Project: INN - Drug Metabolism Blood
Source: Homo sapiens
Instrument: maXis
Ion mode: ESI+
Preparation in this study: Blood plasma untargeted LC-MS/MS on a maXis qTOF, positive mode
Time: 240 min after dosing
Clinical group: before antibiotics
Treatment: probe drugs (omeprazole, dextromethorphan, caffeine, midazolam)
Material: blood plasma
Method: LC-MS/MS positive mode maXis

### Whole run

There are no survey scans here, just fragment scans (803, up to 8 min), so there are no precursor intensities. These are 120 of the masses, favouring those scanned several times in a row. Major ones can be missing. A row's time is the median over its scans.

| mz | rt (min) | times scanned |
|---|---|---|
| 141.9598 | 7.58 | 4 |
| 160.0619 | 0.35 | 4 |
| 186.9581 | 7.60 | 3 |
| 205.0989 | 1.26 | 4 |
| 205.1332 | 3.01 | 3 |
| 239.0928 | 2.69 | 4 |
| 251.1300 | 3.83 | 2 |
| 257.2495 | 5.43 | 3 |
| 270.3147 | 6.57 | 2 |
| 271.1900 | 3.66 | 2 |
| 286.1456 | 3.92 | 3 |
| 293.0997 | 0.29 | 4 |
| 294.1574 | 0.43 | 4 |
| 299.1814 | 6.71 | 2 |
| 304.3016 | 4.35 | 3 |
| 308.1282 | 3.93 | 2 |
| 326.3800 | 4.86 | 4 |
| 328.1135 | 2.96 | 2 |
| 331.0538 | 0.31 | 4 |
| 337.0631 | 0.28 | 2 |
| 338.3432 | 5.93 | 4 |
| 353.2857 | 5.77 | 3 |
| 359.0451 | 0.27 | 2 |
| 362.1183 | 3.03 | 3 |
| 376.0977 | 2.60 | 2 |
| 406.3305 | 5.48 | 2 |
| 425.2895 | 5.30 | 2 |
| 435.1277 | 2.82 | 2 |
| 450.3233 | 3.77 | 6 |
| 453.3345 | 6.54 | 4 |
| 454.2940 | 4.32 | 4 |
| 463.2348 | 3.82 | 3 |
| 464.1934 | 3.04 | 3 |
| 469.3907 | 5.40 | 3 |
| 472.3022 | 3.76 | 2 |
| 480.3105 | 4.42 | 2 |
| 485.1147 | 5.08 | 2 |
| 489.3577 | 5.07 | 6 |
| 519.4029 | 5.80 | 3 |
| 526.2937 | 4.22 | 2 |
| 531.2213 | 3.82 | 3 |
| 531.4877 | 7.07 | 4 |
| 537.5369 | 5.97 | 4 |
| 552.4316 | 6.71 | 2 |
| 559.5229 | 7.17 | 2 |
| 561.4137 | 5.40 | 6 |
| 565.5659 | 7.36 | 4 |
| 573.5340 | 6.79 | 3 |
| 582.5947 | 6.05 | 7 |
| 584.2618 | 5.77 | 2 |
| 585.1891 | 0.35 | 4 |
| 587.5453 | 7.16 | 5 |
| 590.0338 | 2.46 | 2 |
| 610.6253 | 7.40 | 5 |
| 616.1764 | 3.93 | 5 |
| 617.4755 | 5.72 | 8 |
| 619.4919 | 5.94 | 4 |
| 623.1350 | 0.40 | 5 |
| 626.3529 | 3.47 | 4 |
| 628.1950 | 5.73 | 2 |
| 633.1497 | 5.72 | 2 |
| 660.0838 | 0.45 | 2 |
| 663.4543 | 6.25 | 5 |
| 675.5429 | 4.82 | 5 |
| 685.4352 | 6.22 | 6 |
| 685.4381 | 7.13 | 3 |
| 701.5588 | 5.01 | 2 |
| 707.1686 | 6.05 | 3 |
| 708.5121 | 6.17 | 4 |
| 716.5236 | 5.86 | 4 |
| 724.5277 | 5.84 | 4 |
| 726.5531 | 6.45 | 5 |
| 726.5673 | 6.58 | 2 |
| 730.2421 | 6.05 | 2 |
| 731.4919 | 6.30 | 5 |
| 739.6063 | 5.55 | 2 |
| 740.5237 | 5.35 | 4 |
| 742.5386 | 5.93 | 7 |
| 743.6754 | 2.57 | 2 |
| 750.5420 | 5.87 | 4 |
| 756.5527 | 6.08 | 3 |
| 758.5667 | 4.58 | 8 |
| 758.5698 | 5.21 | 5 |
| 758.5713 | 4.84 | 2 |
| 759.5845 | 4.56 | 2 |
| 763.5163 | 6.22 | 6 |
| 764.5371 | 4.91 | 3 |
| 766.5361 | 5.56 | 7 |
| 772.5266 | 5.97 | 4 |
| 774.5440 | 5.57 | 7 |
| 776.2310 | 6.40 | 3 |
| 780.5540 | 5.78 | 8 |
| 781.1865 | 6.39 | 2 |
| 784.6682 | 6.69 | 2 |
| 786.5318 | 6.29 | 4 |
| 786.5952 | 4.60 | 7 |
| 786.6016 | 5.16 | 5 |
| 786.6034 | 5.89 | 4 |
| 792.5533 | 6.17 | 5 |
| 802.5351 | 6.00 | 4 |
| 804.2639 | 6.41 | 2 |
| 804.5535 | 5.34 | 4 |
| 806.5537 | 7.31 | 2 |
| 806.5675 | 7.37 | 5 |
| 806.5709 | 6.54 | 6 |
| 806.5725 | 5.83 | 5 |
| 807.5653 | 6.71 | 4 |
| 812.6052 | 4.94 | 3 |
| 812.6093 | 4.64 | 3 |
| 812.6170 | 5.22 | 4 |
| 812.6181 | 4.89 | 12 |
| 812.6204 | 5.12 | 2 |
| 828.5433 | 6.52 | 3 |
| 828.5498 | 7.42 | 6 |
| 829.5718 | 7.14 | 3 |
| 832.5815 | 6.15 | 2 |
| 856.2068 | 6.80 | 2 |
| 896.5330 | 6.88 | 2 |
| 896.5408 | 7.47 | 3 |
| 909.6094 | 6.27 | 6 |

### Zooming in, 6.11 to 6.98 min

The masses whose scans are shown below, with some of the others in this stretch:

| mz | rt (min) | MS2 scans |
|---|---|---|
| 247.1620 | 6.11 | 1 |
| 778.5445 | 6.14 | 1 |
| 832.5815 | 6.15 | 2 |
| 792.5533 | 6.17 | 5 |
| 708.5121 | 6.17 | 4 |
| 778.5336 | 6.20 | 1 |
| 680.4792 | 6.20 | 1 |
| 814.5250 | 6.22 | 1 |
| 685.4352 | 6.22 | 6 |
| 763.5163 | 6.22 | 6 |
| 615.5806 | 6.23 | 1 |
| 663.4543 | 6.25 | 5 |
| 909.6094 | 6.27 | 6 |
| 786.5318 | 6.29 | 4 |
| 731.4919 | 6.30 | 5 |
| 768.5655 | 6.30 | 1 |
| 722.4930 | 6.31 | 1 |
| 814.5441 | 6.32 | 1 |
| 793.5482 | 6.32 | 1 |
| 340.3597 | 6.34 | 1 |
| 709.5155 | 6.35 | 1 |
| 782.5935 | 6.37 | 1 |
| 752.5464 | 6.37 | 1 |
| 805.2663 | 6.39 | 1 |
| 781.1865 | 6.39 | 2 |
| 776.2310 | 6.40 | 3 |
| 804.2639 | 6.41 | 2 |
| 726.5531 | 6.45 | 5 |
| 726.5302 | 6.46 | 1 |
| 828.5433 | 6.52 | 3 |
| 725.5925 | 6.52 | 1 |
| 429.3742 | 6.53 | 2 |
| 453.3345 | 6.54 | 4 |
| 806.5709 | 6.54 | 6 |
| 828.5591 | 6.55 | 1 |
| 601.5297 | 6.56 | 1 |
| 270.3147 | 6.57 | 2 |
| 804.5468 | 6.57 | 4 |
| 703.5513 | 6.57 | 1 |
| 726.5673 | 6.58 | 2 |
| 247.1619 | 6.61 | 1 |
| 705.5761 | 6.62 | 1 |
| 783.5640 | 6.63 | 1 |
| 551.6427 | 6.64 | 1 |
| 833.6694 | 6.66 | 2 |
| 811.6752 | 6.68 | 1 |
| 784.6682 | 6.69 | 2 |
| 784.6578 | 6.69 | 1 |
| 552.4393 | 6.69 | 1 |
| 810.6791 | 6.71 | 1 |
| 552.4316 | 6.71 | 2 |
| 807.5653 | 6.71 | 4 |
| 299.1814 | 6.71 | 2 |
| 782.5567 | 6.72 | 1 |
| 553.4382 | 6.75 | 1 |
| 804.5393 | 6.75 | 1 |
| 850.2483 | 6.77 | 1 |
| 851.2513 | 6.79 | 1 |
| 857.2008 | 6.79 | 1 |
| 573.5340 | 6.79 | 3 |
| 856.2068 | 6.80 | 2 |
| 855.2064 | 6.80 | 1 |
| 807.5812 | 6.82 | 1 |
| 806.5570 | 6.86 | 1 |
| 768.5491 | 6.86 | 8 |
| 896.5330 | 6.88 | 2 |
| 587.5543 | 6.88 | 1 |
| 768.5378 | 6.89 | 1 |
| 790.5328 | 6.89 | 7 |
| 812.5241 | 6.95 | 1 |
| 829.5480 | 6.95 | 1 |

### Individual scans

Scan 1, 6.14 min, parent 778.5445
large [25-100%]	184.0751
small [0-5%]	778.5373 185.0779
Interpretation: Ion C44H77NO8P+, likely [M+H]+ of C44H76NO8P; structure open.

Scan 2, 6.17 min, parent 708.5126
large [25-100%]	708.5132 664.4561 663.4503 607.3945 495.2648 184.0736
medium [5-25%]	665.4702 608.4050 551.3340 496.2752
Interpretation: Precursor loses C2H7N to 663.4503. Formula candidates: C37H75NO9P+ 0.09. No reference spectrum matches.

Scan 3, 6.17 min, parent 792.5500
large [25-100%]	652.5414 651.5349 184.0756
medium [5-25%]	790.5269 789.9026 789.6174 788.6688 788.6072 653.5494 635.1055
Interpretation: Best ion formula, uncertain: C45H79NO8P+.
Assigned peaks: 184.0756: C12H10NO+ | 651.5349: C43H71O4+ (loss of C2H8NO4P) | 652.5414: C39H75NO4P+ (loss of C6H4O4)

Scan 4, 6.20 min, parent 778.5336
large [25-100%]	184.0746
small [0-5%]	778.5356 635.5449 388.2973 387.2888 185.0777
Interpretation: Ion C44H77NO8P+, likely [M+H]+ of C44H76NO8P; structure open.

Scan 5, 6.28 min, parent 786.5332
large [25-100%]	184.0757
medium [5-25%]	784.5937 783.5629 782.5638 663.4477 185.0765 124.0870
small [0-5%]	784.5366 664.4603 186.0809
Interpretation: Best ion formula, uncertain: C42H77NO10P+. This scan alone may not settle the call.
Assigned peaks: 184.0757: C12H10NO+

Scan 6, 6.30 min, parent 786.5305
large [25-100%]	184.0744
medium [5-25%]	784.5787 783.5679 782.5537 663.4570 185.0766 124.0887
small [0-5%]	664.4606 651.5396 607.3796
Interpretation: Best ion formula, uncertain: C42H77NO10P+. This scan alone may not settle the call.
Assigned peaks: 663.4570: C35H68O9P+ (loss of C7H9NO)

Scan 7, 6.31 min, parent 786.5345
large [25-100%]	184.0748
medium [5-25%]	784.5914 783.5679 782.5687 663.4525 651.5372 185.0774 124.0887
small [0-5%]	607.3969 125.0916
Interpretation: Best ion formula, uncertain: C42H77NO10P+. This scan alone may not settle the call.
Assigned peaks: 607.3969: C31H60O9P+ (loss of C11H17NO)

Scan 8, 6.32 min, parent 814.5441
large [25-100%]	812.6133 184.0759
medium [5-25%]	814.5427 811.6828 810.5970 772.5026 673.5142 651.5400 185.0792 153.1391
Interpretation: Best ion formula, uncertain: C45H78NNaO8P+. This ion alone may not settle the call.
Assigned peaks: 184.0759: C12H10NO+ | 814.5427: C45H78NNaO8P+ precursor

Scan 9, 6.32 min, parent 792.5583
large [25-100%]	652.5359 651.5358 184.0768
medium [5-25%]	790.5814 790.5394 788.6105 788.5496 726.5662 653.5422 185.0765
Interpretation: Best ion formula, uncertain: C45H79NO8P+.
Assigned peaks: 184.0768: C12H10NO+ | 651.5358: C43H71O4+ (loss of C2H8NO4P)

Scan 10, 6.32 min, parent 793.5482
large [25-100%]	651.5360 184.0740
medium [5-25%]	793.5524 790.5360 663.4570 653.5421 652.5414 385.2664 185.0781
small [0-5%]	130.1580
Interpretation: Tentatively the lipid PE 40:6 (C45H78NO8P, [M+H]+). What was isolated is the M+1 isotope of that ion.

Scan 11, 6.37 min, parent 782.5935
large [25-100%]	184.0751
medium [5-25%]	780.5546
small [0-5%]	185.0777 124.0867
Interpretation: Best ion formula, uncertain: C45H83NO7P+.

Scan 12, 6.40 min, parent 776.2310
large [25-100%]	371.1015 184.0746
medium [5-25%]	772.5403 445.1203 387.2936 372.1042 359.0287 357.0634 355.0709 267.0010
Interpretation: Reads as siloxane background ion. This scan alone may not settle the call.

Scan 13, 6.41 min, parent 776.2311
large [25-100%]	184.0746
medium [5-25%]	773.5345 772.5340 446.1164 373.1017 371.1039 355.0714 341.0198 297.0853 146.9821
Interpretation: Reads as siloxane background ion. This scan alone may not settle the call.

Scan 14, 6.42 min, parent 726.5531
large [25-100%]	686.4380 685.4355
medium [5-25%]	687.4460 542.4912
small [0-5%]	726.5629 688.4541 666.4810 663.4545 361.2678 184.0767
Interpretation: Best ion formula, uncertain: C41H77NO7P+. This scan alone may not settle the call. Much of the strong signal is not assigned to this ion.

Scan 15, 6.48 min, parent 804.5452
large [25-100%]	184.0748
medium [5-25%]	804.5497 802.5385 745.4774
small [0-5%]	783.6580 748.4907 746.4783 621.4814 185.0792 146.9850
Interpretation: Best ion formula, uncertain: C46H79NO8P+. This scan alone may not settle the call.
Assigned peaks: 146.9850: C4H4O4P+ | 745.4774: C43H70O8P+ (loss of C3H9N) | 804.5497: C46H79NO8P+ precursor

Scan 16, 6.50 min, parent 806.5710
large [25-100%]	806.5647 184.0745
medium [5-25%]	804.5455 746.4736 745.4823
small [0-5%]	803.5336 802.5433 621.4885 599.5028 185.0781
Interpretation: Level 3: PC 38:6 | C46H80NO8P | [M+H]+.

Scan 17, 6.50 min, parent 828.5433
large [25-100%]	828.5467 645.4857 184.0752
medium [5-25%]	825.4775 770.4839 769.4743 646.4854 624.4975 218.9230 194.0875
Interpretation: Best ion formula, uncertain: C46H80NNaO8P+. This scan alone may not settle the call.
Assigned peaks: 769.4743: C43H71NaO8P+ (loss of C3H9N) | 828.5467: C46H80NNaO8P+ precursor

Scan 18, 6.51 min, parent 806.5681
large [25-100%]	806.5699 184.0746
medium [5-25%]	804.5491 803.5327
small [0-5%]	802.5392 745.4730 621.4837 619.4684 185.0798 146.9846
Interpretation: Ion C46H81NO8P+, likely [M+H]+ of C46H80NO8P; structure open.

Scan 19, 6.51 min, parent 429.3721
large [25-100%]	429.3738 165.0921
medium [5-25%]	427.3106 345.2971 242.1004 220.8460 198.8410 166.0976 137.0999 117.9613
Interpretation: Best ion formula, uncertain: C29H49O2+.

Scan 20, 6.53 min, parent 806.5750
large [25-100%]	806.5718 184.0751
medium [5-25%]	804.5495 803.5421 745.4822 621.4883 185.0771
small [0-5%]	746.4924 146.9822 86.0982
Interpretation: Ion C46H81NO8P+, likely [M+H]+ of C46H80NO8P; structure open. Class: Glycerophospholipids.

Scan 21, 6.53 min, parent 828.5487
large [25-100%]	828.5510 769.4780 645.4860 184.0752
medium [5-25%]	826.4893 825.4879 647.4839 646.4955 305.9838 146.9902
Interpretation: Composition C46H80NNaO8P+; not identified further. Class: Glycerophospholipids. This scan alone may not settle the call.
Assigned peaks: 769.4780: C43H71NaO8P+ (loss of C3H9N) | 828.5510: C46H80NNaO8P+ precursor

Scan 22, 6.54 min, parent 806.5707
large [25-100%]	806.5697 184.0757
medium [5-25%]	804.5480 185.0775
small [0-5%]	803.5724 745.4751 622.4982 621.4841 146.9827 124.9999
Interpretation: Ion C46H81NO8P+, likely [M+H]+ of C46H80NO8P; structure open.
Assigned peaks: 184.0757: C12H10NO+ | 806.5697: C46H81NO8P+ precursor

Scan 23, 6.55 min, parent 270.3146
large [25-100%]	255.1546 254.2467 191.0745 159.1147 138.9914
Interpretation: Best ion formula, uncertain: C18H40N+.

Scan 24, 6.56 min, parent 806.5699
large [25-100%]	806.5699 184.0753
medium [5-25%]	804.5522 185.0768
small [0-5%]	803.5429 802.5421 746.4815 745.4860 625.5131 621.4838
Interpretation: Level 3: PC 38:6 | C46H80NO8P | [M+H]+.

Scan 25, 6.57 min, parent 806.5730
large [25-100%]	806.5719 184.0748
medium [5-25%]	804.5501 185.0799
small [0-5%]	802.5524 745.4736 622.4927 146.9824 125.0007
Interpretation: Ion C46H81NO8P+, likely [M+H]+ of C46H80NO8P; structure open. Class: Glycerophospholipids.

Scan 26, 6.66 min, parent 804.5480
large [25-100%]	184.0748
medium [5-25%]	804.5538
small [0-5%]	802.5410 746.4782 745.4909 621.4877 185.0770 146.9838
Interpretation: Likely the lipid PC 38:7 (C46H78NO8P, [M+H]+). This scan alone may not settle the call.

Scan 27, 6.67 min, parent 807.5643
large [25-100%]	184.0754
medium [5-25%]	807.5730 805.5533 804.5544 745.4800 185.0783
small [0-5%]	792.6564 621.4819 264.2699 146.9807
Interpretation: Best ion formula, uncertain: C45H80N2O8P+. This scan alone may not settle the call.

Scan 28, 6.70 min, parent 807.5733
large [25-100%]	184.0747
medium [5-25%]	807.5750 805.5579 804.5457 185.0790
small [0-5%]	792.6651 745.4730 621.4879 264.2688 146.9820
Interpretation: Likely the lipid PC 38:6 (C46H80NO8P, [M+H]+). What was isolated is the M+1 isotope of that ion.

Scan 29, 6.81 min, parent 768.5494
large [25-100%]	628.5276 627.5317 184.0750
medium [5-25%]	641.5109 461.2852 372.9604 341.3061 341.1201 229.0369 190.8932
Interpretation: Best ion formula, uncertain: C43H79NO8P+.
Assigned peaks: 341.3061: C21H41O3+ | 627.5317: C41H71O4+ (loss of C2H8NO4P)

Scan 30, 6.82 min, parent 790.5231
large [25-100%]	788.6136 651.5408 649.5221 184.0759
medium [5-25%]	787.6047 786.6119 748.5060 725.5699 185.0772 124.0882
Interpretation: Best ion formula, uncertain: C41H77NO11P+.

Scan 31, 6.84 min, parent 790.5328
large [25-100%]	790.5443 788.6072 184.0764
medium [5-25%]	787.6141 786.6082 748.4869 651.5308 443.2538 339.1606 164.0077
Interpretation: Best ion formula, uncertain: C43H78NNaO8P+. Class: Glycerophospholipids. This ion alone may not settle the call.
Assigned peaks: 164.0077: C2H8NNaO4P+ | 184.0764: C12H10NO+ | 748.4869: C40H72NNaO8P+ (loss of C3H6) | 790.5443: C43H78NNaO8P+ precursor

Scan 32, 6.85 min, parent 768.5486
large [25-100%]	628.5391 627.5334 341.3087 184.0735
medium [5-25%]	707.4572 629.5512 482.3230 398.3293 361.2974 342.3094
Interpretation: Composition C43H79NO8P+; not identified further. Class: Glycerophospholipids.
Assigned peaks: 398.3293: C23H44NO4+ | 482.3230: C23H49NO7P+ | 627.5334: C41H71O4+ (loss of C2H8NO4P) | 629.5512: C41H73O4+ (loss of C2H6NO4P)

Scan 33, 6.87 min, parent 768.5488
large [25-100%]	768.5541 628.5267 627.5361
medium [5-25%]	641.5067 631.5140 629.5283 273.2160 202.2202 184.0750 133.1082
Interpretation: Best ion formula, uncertain: C43H79NO8P+.
Assigned peaks: 627.5361: C41H71O4+ (loss of C2H8NO4P) | 768.5541: C43H79NO8P+ precursor

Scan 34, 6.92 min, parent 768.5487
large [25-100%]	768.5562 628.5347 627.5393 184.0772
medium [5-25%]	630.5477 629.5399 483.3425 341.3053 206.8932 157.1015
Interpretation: Likely the lipid PE 38:4 (C43H78NO8P, [M+H]+).
Assigned peaks: 157.1015: C12H13+ | 184.0772: C12H10NO+ | 341.3053: C21H41O3+ | 483.3425: C24H52O7P+ | 627.5393: C41H71O4+ (loss of C2H8NO4P) | 630.5477: C40H72NO4+ (loss of C3H7O4P) | 768.5562: C43H79NO8P+ precursor

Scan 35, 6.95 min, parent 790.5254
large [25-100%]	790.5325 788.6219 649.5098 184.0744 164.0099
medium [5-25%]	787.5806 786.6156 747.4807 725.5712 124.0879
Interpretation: Elutes with scan 34, and together they fit one molecule, C43H78NO8P, as [M+H]+ there and [M+Na]+ here. Without that clue: Best ion formula, uncertain: C41H77NO11P+.
Assigned peaks: 164.0099: C4H7NO4P+ | 649.5098: C39H69O7+ (loss of C2H8NO4P) | 747.4807: C39H72O11P+ (loss of C2H5N)

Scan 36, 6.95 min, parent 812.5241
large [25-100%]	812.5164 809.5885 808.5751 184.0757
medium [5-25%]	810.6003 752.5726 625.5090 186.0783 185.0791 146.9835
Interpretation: Best ion formula, uncertain: C45H76NNaO8P+. This ion alone may not settle the call.

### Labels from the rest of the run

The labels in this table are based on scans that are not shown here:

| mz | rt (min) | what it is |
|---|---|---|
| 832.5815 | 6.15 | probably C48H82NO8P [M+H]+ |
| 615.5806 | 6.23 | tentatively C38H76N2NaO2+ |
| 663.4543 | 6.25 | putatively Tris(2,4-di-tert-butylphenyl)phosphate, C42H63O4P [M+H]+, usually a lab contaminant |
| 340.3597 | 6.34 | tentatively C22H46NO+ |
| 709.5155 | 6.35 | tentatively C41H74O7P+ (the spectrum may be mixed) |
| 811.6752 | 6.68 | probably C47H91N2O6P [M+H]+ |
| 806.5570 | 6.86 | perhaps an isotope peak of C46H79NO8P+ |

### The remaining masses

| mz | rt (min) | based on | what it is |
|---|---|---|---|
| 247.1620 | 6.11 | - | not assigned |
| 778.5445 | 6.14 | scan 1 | probably C44H76NO8P [M+H]+ |
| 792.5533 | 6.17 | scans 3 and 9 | tentatively C45H79NO8P+ |
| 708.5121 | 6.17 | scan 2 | not assigned |
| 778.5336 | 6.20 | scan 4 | probably C44H76NO8P [M+H]+ |
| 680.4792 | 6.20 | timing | probably [M+NH4]+ of the molecule that gives 663.4543 (putatively Tris(2,4-di-tert-butylphenyl)phosphate), usually a lab contaminant |
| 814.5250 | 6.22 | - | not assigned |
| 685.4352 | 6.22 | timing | probably [M+Na]+ of the molecule that gives 663.4543 (putatively Tris(2,4-di-tert-butylphenyl)phosphate), usually a lab contaminant |
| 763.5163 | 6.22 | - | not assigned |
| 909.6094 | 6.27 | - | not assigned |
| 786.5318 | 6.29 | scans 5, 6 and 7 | tentatively C42H77NO10P+ |
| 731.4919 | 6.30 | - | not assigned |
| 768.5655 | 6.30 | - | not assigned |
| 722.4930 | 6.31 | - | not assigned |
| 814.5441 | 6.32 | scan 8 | tentatively C45H78NNaO8P+ |
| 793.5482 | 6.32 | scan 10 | perhaps an isotope peak of C45H79NO8P+ |
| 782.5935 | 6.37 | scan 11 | perhaps an isotope peak of C45H83NO7P+ |
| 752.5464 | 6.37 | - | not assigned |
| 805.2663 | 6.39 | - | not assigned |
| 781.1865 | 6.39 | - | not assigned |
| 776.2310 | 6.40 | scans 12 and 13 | probably a siloxane background ion |
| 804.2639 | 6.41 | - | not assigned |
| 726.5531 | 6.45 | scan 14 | tentatively C41H77NO7P+ (the spectrum may be mixed) |
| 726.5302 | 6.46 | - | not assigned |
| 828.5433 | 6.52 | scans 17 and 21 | tentatively C46H80NNaO8P+ |
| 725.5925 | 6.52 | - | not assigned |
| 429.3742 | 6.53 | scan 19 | tentatively C29H49O2+ |
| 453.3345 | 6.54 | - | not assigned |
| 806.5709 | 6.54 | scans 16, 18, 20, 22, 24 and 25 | PC 38:6, C46H80NO8P [M+H]+ |
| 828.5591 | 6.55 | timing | probably [M+Na]+ of the molecule that gives 806.5709 (PC 38:6) |
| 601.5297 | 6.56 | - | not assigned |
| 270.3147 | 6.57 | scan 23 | tentatively C18H40N+ |
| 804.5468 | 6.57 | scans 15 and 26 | likely PC 38:7, C46H78NO8P [M+H]+ |
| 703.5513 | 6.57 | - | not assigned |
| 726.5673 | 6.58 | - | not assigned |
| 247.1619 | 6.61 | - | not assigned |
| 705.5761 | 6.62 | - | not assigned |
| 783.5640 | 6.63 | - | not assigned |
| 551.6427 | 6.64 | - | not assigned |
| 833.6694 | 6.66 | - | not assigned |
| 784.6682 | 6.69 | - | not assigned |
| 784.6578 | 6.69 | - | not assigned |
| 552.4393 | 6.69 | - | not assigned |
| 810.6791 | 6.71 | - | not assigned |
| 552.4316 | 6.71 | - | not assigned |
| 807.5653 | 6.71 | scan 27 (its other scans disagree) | tentatively C45H80N2O8P+ |
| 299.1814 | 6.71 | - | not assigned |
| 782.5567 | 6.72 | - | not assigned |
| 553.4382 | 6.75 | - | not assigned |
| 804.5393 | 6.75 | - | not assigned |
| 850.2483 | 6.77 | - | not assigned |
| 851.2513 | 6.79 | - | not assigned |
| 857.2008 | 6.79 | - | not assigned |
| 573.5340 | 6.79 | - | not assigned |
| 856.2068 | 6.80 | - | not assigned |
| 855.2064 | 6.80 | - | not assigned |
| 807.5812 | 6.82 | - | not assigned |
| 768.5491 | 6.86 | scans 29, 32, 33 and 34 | likely PE 38:4, C43H78NO8P [M+H]+ |
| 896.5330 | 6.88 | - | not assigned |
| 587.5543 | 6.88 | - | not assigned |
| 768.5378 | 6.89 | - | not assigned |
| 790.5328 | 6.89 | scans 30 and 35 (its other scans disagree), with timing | tentatively C41H77NO11P+, though it may just be [M+Na]+ of the molecule that gives 768.5491 (likely PE 38:4) |
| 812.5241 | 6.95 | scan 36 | tentatively C45H76NNaO8P+ |
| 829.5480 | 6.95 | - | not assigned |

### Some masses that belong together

- At 6.25 min, 3 masses probably come from one molecule, putatively Tris(2,4-di-tert-butylphenyl)phosphate (C42H63O4P), usually a lab contaminant: 663.4543 [M+H]+, 685.4352 [M+Na]+ and 680.4792 [M+NH4]+.
- At 6.54 min, 2 masses probably come from one molecule, PC 38:6 (C46H80NO8P): 806.5709 [M+H]+ and 828.5591 [M+Na]+.